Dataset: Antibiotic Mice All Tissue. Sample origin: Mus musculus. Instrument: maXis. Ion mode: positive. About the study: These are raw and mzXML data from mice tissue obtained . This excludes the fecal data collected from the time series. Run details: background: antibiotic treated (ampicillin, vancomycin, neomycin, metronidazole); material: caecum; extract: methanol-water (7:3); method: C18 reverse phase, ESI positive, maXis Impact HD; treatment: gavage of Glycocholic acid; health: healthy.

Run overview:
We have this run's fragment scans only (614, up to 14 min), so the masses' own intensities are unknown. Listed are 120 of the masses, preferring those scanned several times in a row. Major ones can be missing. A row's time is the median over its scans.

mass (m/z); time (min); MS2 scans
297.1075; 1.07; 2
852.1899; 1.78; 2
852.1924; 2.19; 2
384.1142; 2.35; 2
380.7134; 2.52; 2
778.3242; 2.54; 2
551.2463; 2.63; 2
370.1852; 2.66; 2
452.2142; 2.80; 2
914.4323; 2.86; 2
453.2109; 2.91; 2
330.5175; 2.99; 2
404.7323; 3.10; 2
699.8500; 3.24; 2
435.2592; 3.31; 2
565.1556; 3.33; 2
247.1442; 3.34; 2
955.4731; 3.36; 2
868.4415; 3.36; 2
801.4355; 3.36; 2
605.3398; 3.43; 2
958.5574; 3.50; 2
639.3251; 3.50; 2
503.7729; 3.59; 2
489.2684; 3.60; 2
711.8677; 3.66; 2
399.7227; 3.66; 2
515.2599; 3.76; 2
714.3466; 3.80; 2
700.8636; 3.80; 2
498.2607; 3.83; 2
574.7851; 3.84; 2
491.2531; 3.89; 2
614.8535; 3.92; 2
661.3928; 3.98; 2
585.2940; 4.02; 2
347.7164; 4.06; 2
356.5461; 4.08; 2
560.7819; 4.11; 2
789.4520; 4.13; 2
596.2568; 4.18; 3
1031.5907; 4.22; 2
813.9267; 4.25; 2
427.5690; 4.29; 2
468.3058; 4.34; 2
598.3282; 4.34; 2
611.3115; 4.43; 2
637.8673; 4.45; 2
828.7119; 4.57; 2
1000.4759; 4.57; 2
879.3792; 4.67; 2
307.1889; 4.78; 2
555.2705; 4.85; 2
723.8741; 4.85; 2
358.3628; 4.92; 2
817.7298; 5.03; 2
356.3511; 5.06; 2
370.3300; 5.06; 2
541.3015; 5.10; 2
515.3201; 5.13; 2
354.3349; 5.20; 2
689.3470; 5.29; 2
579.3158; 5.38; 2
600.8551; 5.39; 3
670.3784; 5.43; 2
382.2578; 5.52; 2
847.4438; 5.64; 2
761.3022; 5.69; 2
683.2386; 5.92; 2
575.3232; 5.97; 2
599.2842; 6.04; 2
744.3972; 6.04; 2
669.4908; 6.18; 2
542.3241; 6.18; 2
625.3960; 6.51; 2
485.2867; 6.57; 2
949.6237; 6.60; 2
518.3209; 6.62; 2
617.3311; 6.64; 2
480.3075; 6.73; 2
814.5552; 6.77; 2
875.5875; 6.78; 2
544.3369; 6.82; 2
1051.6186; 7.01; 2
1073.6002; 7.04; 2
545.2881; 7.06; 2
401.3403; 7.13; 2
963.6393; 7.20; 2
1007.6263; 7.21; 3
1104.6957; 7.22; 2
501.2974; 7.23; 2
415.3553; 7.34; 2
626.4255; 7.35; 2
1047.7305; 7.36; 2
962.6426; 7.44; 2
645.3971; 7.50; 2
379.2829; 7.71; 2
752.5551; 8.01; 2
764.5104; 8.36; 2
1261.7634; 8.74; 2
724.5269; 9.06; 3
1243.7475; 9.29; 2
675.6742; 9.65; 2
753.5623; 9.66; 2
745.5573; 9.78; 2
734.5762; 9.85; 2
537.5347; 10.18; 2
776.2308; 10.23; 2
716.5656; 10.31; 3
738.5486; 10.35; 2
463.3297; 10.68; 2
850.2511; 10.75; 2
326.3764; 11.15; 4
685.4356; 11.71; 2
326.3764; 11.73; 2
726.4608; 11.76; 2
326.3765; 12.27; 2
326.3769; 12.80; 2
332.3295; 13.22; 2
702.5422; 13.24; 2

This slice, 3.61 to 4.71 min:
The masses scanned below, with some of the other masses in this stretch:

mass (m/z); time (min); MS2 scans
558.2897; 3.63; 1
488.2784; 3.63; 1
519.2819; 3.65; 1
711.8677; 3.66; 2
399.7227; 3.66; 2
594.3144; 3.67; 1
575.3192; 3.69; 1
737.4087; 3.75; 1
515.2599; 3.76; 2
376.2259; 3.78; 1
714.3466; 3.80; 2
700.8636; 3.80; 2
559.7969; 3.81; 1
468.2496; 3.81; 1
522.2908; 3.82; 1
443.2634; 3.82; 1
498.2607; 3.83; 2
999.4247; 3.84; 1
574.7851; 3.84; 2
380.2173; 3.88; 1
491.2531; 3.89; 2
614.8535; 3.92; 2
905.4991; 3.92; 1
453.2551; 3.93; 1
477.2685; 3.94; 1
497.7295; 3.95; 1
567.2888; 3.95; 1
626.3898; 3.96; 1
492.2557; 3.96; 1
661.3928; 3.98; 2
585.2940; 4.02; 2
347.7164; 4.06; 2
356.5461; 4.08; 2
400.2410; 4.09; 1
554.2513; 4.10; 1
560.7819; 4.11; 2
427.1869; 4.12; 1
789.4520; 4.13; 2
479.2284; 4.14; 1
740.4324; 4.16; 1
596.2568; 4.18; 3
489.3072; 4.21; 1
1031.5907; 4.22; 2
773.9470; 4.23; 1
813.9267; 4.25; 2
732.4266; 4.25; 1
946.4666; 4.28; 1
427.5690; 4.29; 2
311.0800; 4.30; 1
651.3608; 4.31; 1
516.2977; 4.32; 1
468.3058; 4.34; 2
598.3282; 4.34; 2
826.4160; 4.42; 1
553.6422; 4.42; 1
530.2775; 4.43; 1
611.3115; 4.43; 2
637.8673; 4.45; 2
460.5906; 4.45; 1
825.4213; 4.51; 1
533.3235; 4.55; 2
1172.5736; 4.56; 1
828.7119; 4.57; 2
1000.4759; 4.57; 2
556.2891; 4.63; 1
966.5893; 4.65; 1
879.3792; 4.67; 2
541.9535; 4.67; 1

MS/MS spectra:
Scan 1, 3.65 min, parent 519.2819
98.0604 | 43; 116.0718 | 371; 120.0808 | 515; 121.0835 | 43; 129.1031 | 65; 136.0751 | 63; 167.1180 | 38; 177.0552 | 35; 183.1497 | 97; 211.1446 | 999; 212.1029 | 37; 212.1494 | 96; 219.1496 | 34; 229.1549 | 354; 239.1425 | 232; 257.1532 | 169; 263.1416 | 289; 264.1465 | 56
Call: The ion is C26H39N4O7+. Confidence 0.91. Likely class: Carboxylic acids and derivatives.
Assigned peaks: 98.0604 C5H8NO+ | 120.0808 C8H10N+ | 129.1031 C6H13N2O+ | 136.0751 C8H10NO+ | 183.1497 C10H19N2O+ | 211.1446 C11H19N2O2+ | 229.1549 C11H21N2O3+ | 239.1425 C17H19O+ | 257.1532 C17H21O2+

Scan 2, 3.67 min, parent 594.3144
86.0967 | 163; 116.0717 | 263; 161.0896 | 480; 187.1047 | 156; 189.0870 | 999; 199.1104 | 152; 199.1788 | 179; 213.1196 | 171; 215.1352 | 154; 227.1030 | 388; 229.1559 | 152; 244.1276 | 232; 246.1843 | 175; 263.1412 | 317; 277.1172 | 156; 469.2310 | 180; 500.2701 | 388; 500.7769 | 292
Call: By mass alone: 86.0967 C5H12N+.

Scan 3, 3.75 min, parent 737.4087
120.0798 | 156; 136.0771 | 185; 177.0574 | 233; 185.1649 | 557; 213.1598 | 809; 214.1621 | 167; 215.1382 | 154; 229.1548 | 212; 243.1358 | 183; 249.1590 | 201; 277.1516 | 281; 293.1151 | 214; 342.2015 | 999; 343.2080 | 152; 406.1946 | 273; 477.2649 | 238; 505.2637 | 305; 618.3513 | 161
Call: Ion C35H57N6O11+, likely [M+H]+ of C35H56N6O11; structure open. Confidence 0.95.
Assigned peaks: 120.0798 C8H10N+ | 177.0574 C13H7N+• | 185.1649 C10H21N2O+ | 213.1598 C11H21N2O2+ | 215.1382 C10H19N2O3+ | 229.1548 C11H21N2O3+ | 243.1358 C12H15N6+ | 249.1590 C14H21N2O2+ | 277.1516 C10H21N4O5+ | 293.1151 C15H13N6O+ | 342.2015 C16H28N3O5+ | 477.2649 C19H37N6O8+ | 618.3513 C31H48N5O8+

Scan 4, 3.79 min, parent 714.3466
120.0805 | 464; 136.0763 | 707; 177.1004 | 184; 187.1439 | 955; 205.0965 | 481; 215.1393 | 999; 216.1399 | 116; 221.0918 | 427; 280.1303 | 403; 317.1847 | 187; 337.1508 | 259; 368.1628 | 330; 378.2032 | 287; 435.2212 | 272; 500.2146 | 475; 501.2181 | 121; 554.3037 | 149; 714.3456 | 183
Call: Ion C34H48N7O10+, likely [M+H]+ of C34H47N7O10; structure open. Confidence 0.96.
Assigned peaks: 120.0805 C8H10N+ | 136.0763 C8H10NO+ | 187.1439 C9H19N2O2+ | 205.0965 C11H13N2O2+ | 215.1393 C10H19N2O3+ | 221.0918 C11H13N2O3+ | 500.2146 C24H30N5O7+ | 554.3037 C25H42N6O8+• | 714.3456 precursor

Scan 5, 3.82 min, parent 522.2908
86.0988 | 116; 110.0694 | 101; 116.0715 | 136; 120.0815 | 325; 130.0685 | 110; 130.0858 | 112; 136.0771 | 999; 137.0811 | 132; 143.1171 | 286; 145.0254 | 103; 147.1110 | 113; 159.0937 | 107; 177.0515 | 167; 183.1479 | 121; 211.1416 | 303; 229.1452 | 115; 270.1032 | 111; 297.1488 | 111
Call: By mass alone: 120.0815 C8H10N+, 116.0715 C5H10NO2+.

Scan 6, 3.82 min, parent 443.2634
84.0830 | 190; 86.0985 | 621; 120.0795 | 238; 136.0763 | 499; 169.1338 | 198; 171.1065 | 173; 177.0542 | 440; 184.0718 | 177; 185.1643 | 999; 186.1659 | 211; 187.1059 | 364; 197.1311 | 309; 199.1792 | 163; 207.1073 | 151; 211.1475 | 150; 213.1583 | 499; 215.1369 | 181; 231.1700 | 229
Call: By mass alone: 169.1338 C9H17N2O+, 136.0763 C8H10NO+.

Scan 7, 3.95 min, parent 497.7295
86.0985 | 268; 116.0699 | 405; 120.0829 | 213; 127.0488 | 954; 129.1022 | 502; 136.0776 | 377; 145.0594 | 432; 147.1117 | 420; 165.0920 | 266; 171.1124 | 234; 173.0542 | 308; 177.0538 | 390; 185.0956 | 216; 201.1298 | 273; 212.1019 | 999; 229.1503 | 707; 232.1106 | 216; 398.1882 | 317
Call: By mass alone: 116.0699 C5H10NO2+.

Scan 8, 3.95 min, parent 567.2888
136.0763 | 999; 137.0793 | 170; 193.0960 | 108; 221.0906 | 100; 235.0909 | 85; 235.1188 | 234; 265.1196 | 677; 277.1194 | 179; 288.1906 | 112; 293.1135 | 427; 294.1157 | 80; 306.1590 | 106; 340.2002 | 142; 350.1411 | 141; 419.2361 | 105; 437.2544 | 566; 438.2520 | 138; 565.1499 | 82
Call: By mass alone: 136.0763 C8H10NO+.

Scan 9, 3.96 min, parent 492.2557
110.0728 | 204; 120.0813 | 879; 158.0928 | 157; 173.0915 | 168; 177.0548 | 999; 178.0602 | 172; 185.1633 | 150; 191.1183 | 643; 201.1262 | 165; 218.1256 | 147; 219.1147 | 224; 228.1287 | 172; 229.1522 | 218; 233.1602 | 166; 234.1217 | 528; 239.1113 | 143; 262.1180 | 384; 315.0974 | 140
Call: By mass alone: 173.0915 C7H13N2O3+, 120.0813 C8H10N+.

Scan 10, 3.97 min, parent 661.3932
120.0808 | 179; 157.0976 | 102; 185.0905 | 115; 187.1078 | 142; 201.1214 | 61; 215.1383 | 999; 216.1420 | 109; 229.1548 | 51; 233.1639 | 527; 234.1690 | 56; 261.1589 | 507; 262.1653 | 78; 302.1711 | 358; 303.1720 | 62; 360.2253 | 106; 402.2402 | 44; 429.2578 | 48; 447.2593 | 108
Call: Ion C33H53N6O8+, likely [M+H]+ of C33H52N6O8; structure open. Confidence 0.96. Likely class: Polypeptides.
Candidates for C33H52N6O8 [M+H]+, with the chance of each: 9% CC(C)CC(NC(=O)C(N)Cc1ccccc1)C(=O)NC(C(=O)NC(CO)C(=O)N1CCCC1C(=O)NC(C(=O)O)C(C)C)C(C)C (in silico) | 5% CCC(C)C(NC(=O)C(N)Cc1ccccc1)C(=O)NC(C(=O)NC(CO)C(=O)N1CCCC1C(=O)NC(C(=O)O)C(C)C)C(C)C (in silico) | 86% none of these
Assigned peaks: 120.0808 C8H10N+ | 157.0976 C7H13N2O2+ | 185.0905 C6H11N5O2+• | 187.1078 C8H15N2O3+ | 215.1383 C10H19N2O3+ | 229.1548 C11H21N2O3+ | 233.1639 C14H21N2O+ | 261.1589 C15H21N2O2+ | 302.1711 C13H24N3O5+ | 447.2593 C23H35N4O5+

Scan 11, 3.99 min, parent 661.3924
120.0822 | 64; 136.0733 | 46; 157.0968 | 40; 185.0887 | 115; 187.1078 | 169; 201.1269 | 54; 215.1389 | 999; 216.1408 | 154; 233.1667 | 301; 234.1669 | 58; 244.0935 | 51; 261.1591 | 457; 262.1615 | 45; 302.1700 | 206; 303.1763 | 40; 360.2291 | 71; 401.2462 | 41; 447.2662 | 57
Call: Ion C33H53N6O8+, likely [M+H]+ of C33H52N6O8; structure open. Confidence 0.95. Likely class: Polypeptides.
Candidates for C33H52N6O8 [M+H]+, with the chance of each: 9% CC(C)CC(NC(=O)C(N)Cc1ccccc1)C(=O)NC(C(=O)NC(CO)C(=O)N1CCCC1C(=O)NC(C(=O)O)C(C)C)C(C)C (in silico) | 5% CCC(C)C(NC(=O)C(N)Cc1ccccc1)C(=O)NC(C(=O)NC(CO)C(=O)N1CCCC1C(=O)NC(C(=O)O)C(C)C)C(C)C (in silico) | 86% none of these
Assigned peaks: 157.0968 C7H13N2O2+ | 187.1078 C8H15N2O3+ | 201.1269 C14H17O+ | 215.1389 C10H19N2O3+ | 244.0935 C9H14N3O5+ | 261.1591 C15H21N2O2+ | 302.1700 C13H24N3O5+ | 360.2291 C20H30N3O3+

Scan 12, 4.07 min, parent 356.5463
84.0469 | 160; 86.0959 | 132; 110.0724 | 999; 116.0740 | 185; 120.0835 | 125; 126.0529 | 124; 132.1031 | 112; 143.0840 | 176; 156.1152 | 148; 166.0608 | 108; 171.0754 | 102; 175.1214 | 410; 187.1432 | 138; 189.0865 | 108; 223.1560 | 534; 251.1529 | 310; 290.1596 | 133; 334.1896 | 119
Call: By mass alone: 86.0959 C5H12N+.

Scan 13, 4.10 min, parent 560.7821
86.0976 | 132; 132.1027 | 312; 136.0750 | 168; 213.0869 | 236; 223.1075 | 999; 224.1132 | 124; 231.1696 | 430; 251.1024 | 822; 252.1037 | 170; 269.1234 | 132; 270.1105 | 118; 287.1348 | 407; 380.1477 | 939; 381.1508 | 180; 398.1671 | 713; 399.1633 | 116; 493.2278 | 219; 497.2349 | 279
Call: By mass alone: 132.1027 C6H14NO2+.

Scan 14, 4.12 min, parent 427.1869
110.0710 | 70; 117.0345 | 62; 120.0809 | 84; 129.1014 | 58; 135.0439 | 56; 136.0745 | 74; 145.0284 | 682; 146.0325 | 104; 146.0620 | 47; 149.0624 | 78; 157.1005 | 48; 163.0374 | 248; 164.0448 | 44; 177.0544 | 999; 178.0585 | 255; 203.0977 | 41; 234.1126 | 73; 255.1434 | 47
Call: Ion C23H27N2O6+, likely [M+H]+ of C23H26N2O6; structure open. Confidence 0.95.
Candidates for C23H26N2O6 [M+H]+, with the chance of each: 20% COc1cc(C=CC(=O)NCCCCNC(=O)C=Cc2ccc(O)c(O)c2)ccc1O (in silico) | 80% none of these
Assigned peaks: 117.0345 C8H5O+ | 120.0809 C8H10N+ | 129.1014 C6H13N2O+ | 135.0439 C8H7O2+ | 145.0284 C9H5O2+ | 157.1005 C12H13+ | 177.0544 C10H9O3+ | 234.1126 C13H16NO3+

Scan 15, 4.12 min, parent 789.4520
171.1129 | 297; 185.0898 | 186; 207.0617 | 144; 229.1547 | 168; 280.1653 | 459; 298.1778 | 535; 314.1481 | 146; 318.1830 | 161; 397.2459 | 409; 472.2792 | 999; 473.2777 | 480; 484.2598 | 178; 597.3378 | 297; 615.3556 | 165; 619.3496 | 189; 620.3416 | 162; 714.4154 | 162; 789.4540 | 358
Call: Ion C38H61N8O10+, likely [M+H]+ of C38H60N8O10; structure open. Confidence 0.90. Likely class: Polypeptides.
Assigned peaks: 171.1129 C8H15N2O2+ | 229.1547 C11H21N2O3+ | 280.1653 C14H22N3O3+ | 484.2598 C18H38N5O10+ | 714.4154 C36H56N7O8+ | 789.4540 precursor

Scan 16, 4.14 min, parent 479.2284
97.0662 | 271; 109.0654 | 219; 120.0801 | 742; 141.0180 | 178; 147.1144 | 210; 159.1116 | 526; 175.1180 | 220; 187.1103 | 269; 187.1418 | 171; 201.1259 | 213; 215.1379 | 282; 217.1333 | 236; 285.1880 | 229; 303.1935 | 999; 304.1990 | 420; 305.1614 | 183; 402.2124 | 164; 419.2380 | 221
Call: By mass alone: 120.0801 C8H10N+, 109.0654 C7H9O+.

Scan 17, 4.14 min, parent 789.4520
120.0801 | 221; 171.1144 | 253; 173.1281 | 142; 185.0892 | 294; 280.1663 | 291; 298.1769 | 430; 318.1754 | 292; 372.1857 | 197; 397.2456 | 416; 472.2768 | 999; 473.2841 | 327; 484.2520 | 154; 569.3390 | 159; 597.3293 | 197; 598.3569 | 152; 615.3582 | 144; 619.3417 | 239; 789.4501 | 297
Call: Ion C38H61N8O10+, likely [M+H]+ of C38H60N8O10; structure open. Confidence 0.87. Likely class: Polypeptides. This scan alone may not settle the call.
Assigned peaks: 120.0801 C8H10N+ | 173.1281 C8H17N2O2+ | 280.1663 C14H22N3O3+ | 472.2768 C21H38N5O7+ | 789.4501 precursor

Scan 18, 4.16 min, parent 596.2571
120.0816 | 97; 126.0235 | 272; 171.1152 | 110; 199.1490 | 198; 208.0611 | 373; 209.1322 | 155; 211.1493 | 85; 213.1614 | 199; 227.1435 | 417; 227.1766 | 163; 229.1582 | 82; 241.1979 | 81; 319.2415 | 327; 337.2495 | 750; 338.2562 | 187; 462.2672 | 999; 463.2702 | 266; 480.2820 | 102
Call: [M+H]+ of C26H45NO10S2; a weak lead is 3-Sulfocholyltaurine, CC(CCC(=O)NCCS(=O)(=O)O)C1CCC2C3C(O)CC4CC(OS(=O)(=O)O)CCC4(C)C3CC(O)C12C or something close to it. Confidence 0.52. Likely class: Steroids and steroid derivatives.
Candidates for C26H45NO10S2 [M+H]+, with the chance of each: 40% 3-Sulfocholyltaurine, CC(CCC(=O)NCCS(=O)(=O)O)C1CCC2C3C(O)CC4CC(OS(=O)(=O)O)CCC4(C)C3CC(O)C12C | 13% CC(CCC(=O)NCCS(=O)(=O)O)C1CCC2C3C(OS(=O)(=O)O)CC4CC(O)CCC4(C)C3CC(O)C12C | 6% CC(CCC(=O)NCCS(=O)(=O)O)C1CCC2C3C(OS(=O)(=O)O)C(O)C4CC(O)CCC4(C)C3CCC12C | 41% none of these
Assigned peaks: 120.0816 C8H10N+ | 199.1490 C15H19+ | 208.0611 C10H10NO4+ | 209.1322 C16H17+ | 211.1493 C16H19+ | 227.1435 C16H19O+ | 229.1582 C16H21O+ | 241.1979 C15H29S+ | 319.2415 C24H31+ | 462.2672 C22H40NO9+

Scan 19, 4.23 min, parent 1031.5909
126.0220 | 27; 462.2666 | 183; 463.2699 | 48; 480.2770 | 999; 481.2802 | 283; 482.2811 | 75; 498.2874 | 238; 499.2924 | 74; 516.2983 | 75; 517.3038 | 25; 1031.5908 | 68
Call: The ion is C52H91N2O14S2+. Confidence 1.00. Likely class: Steroids and steroid derivatives.
Assigned peaks: 462.2666 C26H40NO4S+ | 1031.5908 precursor

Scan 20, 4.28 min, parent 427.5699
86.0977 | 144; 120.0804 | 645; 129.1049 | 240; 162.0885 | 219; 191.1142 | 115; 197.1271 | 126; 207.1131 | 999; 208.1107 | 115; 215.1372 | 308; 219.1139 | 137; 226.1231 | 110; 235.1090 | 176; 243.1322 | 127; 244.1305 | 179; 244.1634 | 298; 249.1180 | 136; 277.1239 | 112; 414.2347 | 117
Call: By mass alone: 120.0804 C8H10N+.

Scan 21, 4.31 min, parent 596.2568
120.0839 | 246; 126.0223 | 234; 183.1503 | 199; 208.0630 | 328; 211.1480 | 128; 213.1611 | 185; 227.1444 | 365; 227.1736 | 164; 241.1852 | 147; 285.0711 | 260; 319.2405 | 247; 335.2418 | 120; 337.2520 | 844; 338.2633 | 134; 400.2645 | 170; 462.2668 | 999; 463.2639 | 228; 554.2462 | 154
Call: The ion is C26H46NO10S2+. Confidence 0.92. Likely class: Steroids and steroid derivatives.
Candidates for C26H45NO10S2 [M+H]+, with the chance of each: 9% 3-Sulfocholyltaurine, CC(CCC(=O)NCCS(=O)(=O)O)C1CCC2C3C(O)CC4CC(OS(=O)(=O)O)CCC4(C)C3CC(O)C12C | 3% CC(CCC(=O)NCCS(=O)(=O)O)C1CCC2C3C(OS(=O)(=O)O)CC4CC(O)CCC4(C)C3CC(O)C12C | 88% none of these
Assigned peaks: 120.0839 C5H14NS+ | 126.0223 C2H8NO3S+ | 208.0630 C7H14NO4S+ | 211.1480 C16H19+ | 319.2405 C24H31+ | 337.2520 C24H33O+ | 554.2462 C24H44NO9S2+

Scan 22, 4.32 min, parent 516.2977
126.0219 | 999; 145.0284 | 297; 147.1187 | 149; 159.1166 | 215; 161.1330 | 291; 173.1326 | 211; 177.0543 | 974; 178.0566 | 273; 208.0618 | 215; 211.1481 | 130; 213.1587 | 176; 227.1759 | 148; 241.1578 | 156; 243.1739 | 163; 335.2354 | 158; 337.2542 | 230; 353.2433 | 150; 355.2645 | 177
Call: The ion is C26H46NO7S+. Confidence 1.00. Likely class: Steroids and steroid derivatives.
Candidates for C26H45NO7S [M+H]+, with the chance of each: 7% taurohyocholic acid, CC(CCC(=O)NCCS(=O)(=O)O)C1CCC2C3C(O)C(O)C4CC(O)CCC4(C)C3CCC12C | 6% CC(CCC(=O)NCCS(=O)(=O)O)C1CCC2C3(O)CCC4CC(O)CCC4(C)C3CC(O)C12C | 87% none of these
Assigned peaks: 126.0219 C2H8NO3S+ | 145.0284 C9H5O2+ | 159.1166 C12H15+ | 161.1330 C12H17+ | 173.1326 C13H17+ | 177.0543 C10H9O3+ | 211.1481 C16H19+ | 241.1578 C17H21O+ | 243.1739 C17H23O+ | 335.2354 C24H31O+

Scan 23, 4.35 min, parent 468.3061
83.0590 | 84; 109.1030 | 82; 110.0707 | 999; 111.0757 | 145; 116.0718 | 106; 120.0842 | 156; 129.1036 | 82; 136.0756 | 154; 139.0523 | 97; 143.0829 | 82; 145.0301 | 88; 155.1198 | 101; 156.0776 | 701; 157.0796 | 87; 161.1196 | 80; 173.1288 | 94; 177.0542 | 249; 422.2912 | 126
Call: Tentative composition C24H42N3O6+. Confidence 0.80. Likely class: Carboxylic acids and derivatives.
Assigned peaks: 110.0707 C5H8N3+ | 136.0756 C8H10NO+ | 156.0776 C6H10N3O2+ | 173.1288 C8H17N2O2+ | 177.0542 C10H9O3+

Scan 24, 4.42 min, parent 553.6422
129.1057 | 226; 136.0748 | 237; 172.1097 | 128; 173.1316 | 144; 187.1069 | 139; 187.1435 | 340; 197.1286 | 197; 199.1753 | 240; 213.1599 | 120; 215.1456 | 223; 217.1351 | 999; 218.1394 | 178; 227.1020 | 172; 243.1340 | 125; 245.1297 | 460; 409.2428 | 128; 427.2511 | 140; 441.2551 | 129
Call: By mass alone: 173.1316 C13H17+.

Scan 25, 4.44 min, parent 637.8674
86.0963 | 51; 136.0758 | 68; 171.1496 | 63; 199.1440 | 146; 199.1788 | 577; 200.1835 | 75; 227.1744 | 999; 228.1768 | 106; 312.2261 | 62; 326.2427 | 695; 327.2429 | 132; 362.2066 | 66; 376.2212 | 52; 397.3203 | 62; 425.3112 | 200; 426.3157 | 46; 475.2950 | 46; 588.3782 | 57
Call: By mass alone: 171.1496 C9H19N2O+, 136.0758 C8H10NO+, 86.0963 C5H12N+.

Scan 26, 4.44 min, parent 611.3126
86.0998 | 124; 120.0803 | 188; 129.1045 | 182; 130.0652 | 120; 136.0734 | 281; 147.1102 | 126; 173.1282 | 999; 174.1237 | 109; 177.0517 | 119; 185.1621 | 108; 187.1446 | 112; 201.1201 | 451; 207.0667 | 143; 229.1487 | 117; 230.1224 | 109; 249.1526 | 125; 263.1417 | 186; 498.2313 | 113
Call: By mass alone: 130.0652 C9H8N+, 120.0803 C8H10N+.

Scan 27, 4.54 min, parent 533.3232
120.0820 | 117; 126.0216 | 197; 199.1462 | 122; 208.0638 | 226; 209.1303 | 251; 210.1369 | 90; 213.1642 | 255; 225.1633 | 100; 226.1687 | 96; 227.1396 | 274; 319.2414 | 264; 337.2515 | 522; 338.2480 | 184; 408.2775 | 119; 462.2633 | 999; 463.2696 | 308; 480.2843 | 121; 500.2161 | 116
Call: Taurocholic acid, CC(CCC(=O)NCCS(=O)(=O)O)C1CCC2C3C(O)CC4CC(O)CCC4(C)C3CC(O)C12C or a close isomer (C26H45NO7S, [M+NH4]+). Confidence 0.93. Likely class: Steroids and steroid derivatives.
Candidates for C26H45NO7S [M+NH4]+, with the chance of each: 48% Taurocholic acid, CC(CCC(=O)NCCS(=O)(=O)O)C1CCC2C3C(O)CC4CC(O)CCC4(C)C3CC(O)C12C | 12% CC(CCC(=O)NCCS(=O)(=O)O)C1CCC2C3(O)CCC4CC(O)CCC4(C)C3CC(O)C12C | 4% CC1CC(O)CC2CC(O)C3C(CC(O)C4(C)C(C(C)CCC(=O)NCCS(=O)(=O)O)CCC34)C12 | 36% none of these
Assigned peaks: 126.0216 C2H8NO3S+ | 208.0638 C7H14NO4S+ | 213.1642 C16H21+ | 225.1633 C17H21+ | 227.1396 C11H19N2O3+ | 338.2480 C23H32NO+ | 408.2775 C20H42NO5S+

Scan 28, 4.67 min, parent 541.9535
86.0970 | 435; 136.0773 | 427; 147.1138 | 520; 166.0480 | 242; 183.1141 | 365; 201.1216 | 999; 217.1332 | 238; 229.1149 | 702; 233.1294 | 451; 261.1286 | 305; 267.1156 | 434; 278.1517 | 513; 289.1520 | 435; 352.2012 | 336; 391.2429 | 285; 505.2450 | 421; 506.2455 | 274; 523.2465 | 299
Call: By mass alone: 86.0970 C5H12N+.

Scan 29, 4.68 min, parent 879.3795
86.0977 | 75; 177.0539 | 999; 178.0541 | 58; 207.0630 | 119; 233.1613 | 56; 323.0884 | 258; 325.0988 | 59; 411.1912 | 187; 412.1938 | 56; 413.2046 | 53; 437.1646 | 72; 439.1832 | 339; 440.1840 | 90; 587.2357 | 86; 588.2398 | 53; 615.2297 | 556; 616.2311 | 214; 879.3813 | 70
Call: Ion C48H55N4O12+, likely [M+H]+ of C48H54N4O12; structure open. Confidence 0.70.
Assigned peaks: 177.0539 C10H9O3+ | 207.0630 C9H9N3O3+• | 233.1613 C9H21N4O3+ | 323.0884 C14H15N2O7+ | 411.1912 C23H27N2O5+ | 588.2398 C37H34NO6+ | 615.2297 C29H35N4O11+ | 879.3813 precursor

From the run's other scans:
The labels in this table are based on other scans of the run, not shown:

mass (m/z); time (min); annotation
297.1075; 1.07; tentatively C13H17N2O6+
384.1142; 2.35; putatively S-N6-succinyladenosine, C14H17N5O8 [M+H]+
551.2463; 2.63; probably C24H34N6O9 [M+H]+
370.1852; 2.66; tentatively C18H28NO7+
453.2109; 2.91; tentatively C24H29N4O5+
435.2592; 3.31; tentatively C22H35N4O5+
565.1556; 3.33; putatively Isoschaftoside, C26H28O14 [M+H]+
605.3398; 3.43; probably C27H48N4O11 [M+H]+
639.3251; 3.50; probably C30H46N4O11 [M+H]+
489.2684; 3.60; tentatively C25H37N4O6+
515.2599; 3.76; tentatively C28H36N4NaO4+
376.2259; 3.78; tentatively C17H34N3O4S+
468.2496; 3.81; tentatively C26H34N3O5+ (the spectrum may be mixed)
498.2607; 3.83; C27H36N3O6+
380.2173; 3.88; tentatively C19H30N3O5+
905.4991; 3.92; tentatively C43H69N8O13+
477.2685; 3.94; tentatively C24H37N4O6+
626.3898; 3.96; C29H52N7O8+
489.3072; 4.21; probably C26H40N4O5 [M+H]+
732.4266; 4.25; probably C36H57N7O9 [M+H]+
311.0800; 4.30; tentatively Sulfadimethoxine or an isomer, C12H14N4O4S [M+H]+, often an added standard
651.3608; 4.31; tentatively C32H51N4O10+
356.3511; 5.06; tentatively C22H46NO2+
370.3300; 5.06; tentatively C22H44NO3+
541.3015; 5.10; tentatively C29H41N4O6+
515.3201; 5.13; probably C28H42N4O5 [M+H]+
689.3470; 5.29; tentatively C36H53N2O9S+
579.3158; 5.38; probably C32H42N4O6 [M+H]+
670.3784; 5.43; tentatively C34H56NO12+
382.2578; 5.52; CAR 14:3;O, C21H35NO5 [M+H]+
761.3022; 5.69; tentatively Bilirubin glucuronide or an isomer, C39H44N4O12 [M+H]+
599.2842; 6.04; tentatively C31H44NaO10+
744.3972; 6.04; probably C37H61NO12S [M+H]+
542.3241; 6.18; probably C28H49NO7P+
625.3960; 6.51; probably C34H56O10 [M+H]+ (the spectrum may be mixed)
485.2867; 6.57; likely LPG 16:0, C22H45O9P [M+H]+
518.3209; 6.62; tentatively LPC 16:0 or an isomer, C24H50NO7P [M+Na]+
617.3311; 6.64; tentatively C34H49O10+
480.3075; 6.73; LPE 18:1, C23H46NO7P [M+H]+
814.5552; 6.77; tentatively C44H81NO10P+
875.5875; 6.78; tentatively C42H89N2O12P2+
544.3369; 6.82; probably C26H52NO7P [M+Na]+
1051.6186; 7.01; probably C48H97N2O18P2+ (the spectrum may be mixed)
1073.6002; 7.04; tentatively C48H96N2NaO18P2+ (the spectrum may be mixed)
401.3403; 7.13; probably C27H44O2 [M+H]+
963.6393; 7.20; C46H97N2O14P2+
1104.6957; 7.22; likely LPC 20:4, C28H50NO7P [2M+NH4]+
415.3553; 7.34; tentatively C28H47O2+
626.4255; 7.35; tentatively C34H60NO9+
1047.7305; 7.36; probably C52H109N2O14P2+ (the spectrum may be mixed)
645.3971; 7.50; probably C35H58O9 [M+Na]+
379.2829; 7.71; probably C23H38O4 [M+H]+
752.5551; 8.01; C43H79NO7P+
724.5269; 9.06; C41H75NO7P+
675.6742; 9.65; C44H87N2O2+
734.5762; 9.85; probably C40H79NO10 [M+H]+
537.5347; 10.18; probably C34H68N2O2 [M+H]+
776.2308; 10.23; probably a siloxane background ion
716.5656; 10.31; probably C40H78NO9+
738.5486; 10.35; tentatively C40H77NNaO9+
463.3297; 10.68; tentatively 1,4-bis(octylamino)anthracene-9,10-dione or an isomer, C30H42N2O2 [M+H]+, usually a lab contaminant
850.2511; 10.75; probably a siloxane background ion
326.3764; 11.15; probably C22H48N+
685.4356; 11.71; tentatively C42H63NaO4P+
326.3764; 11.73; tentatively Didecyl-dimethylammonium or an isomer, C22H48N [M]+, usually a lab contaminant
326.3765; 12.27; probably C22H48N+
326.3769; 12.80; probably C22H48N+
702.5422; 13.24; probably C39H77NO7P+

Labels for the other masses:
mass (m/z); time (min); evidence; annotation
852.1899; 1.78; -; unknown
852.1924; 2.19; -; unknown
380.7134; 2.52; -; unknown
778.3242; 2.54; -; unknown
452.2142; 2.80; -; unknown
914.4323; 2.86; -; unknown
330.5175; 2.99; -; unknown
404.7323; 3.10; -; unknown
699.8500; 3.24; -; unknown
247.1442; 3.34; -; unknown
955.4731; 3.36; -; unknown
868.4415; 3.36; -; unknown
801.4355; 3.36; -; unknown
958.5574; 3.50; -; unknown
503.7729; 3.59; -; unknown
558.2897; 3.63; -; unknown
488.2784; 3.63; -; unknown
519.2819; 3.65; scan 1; C26H39N4O7+
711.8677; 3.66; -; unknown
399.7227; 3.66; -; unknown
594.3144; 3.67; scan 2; unknown
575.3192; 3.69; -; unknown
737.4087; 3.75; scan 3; probably C35H56N6O11 [M+H]+
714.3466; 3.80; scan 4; probably C34H47N7O10 [M+H]+
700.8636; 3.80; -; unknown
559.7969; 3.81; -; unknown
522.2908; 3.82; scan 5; unknown
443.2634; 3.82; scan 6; unknown
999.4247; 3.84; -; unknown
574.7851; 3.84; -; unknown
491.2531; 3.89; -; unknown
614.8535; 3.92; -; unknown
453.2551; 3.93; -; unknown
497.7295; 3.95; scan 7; unknown
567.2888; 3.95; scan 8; unknown
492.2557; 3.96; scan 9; unknown
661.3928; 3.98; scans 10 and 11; probably C33H52N6O8 [M+H]+
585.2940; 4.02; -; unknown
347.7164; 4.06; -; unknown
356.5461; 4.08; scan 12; unknown
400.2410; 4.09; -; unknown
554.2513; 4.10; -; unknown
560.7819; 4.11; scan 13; unknown
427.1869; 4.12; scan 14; probably C23H26N2O6 [M+H]+
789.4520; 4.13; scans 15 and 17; probably C38H60N8O10 [M+H]+
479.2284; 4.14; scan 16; unknown
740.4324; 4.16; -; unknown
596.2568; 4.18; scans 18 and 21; tentatively 3-Sulfocholyltaurine or an isomer, C26H45NO10S2 [M+H]+
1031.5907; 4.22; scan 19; C52H91N2O14S2+
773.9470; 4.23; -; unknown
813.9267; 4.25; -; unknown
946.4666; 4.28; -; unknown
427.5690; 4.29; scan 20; unknown
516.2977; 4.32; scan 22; C26H46NO7S+
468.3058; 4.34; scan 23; tentatively C24H42N3O6+
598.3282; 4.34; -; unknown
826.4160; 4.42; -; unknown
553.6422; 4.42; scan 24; unknown
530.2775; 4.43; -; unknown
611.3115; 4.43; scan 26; unknown
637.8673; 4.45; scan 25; unknown
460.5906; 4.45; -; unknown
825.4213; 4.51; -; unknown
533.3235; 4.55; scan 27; Taurocholic acid or an isomer, C26H45NO7S [M+NH4]+
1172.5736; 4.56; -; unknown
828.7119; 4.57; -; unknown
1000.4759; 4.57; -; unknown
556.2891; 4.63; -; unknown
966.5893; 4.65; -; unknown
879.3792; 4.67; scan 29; probably C48H54N4O12 [M+H]+
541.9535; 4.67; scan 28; unknown
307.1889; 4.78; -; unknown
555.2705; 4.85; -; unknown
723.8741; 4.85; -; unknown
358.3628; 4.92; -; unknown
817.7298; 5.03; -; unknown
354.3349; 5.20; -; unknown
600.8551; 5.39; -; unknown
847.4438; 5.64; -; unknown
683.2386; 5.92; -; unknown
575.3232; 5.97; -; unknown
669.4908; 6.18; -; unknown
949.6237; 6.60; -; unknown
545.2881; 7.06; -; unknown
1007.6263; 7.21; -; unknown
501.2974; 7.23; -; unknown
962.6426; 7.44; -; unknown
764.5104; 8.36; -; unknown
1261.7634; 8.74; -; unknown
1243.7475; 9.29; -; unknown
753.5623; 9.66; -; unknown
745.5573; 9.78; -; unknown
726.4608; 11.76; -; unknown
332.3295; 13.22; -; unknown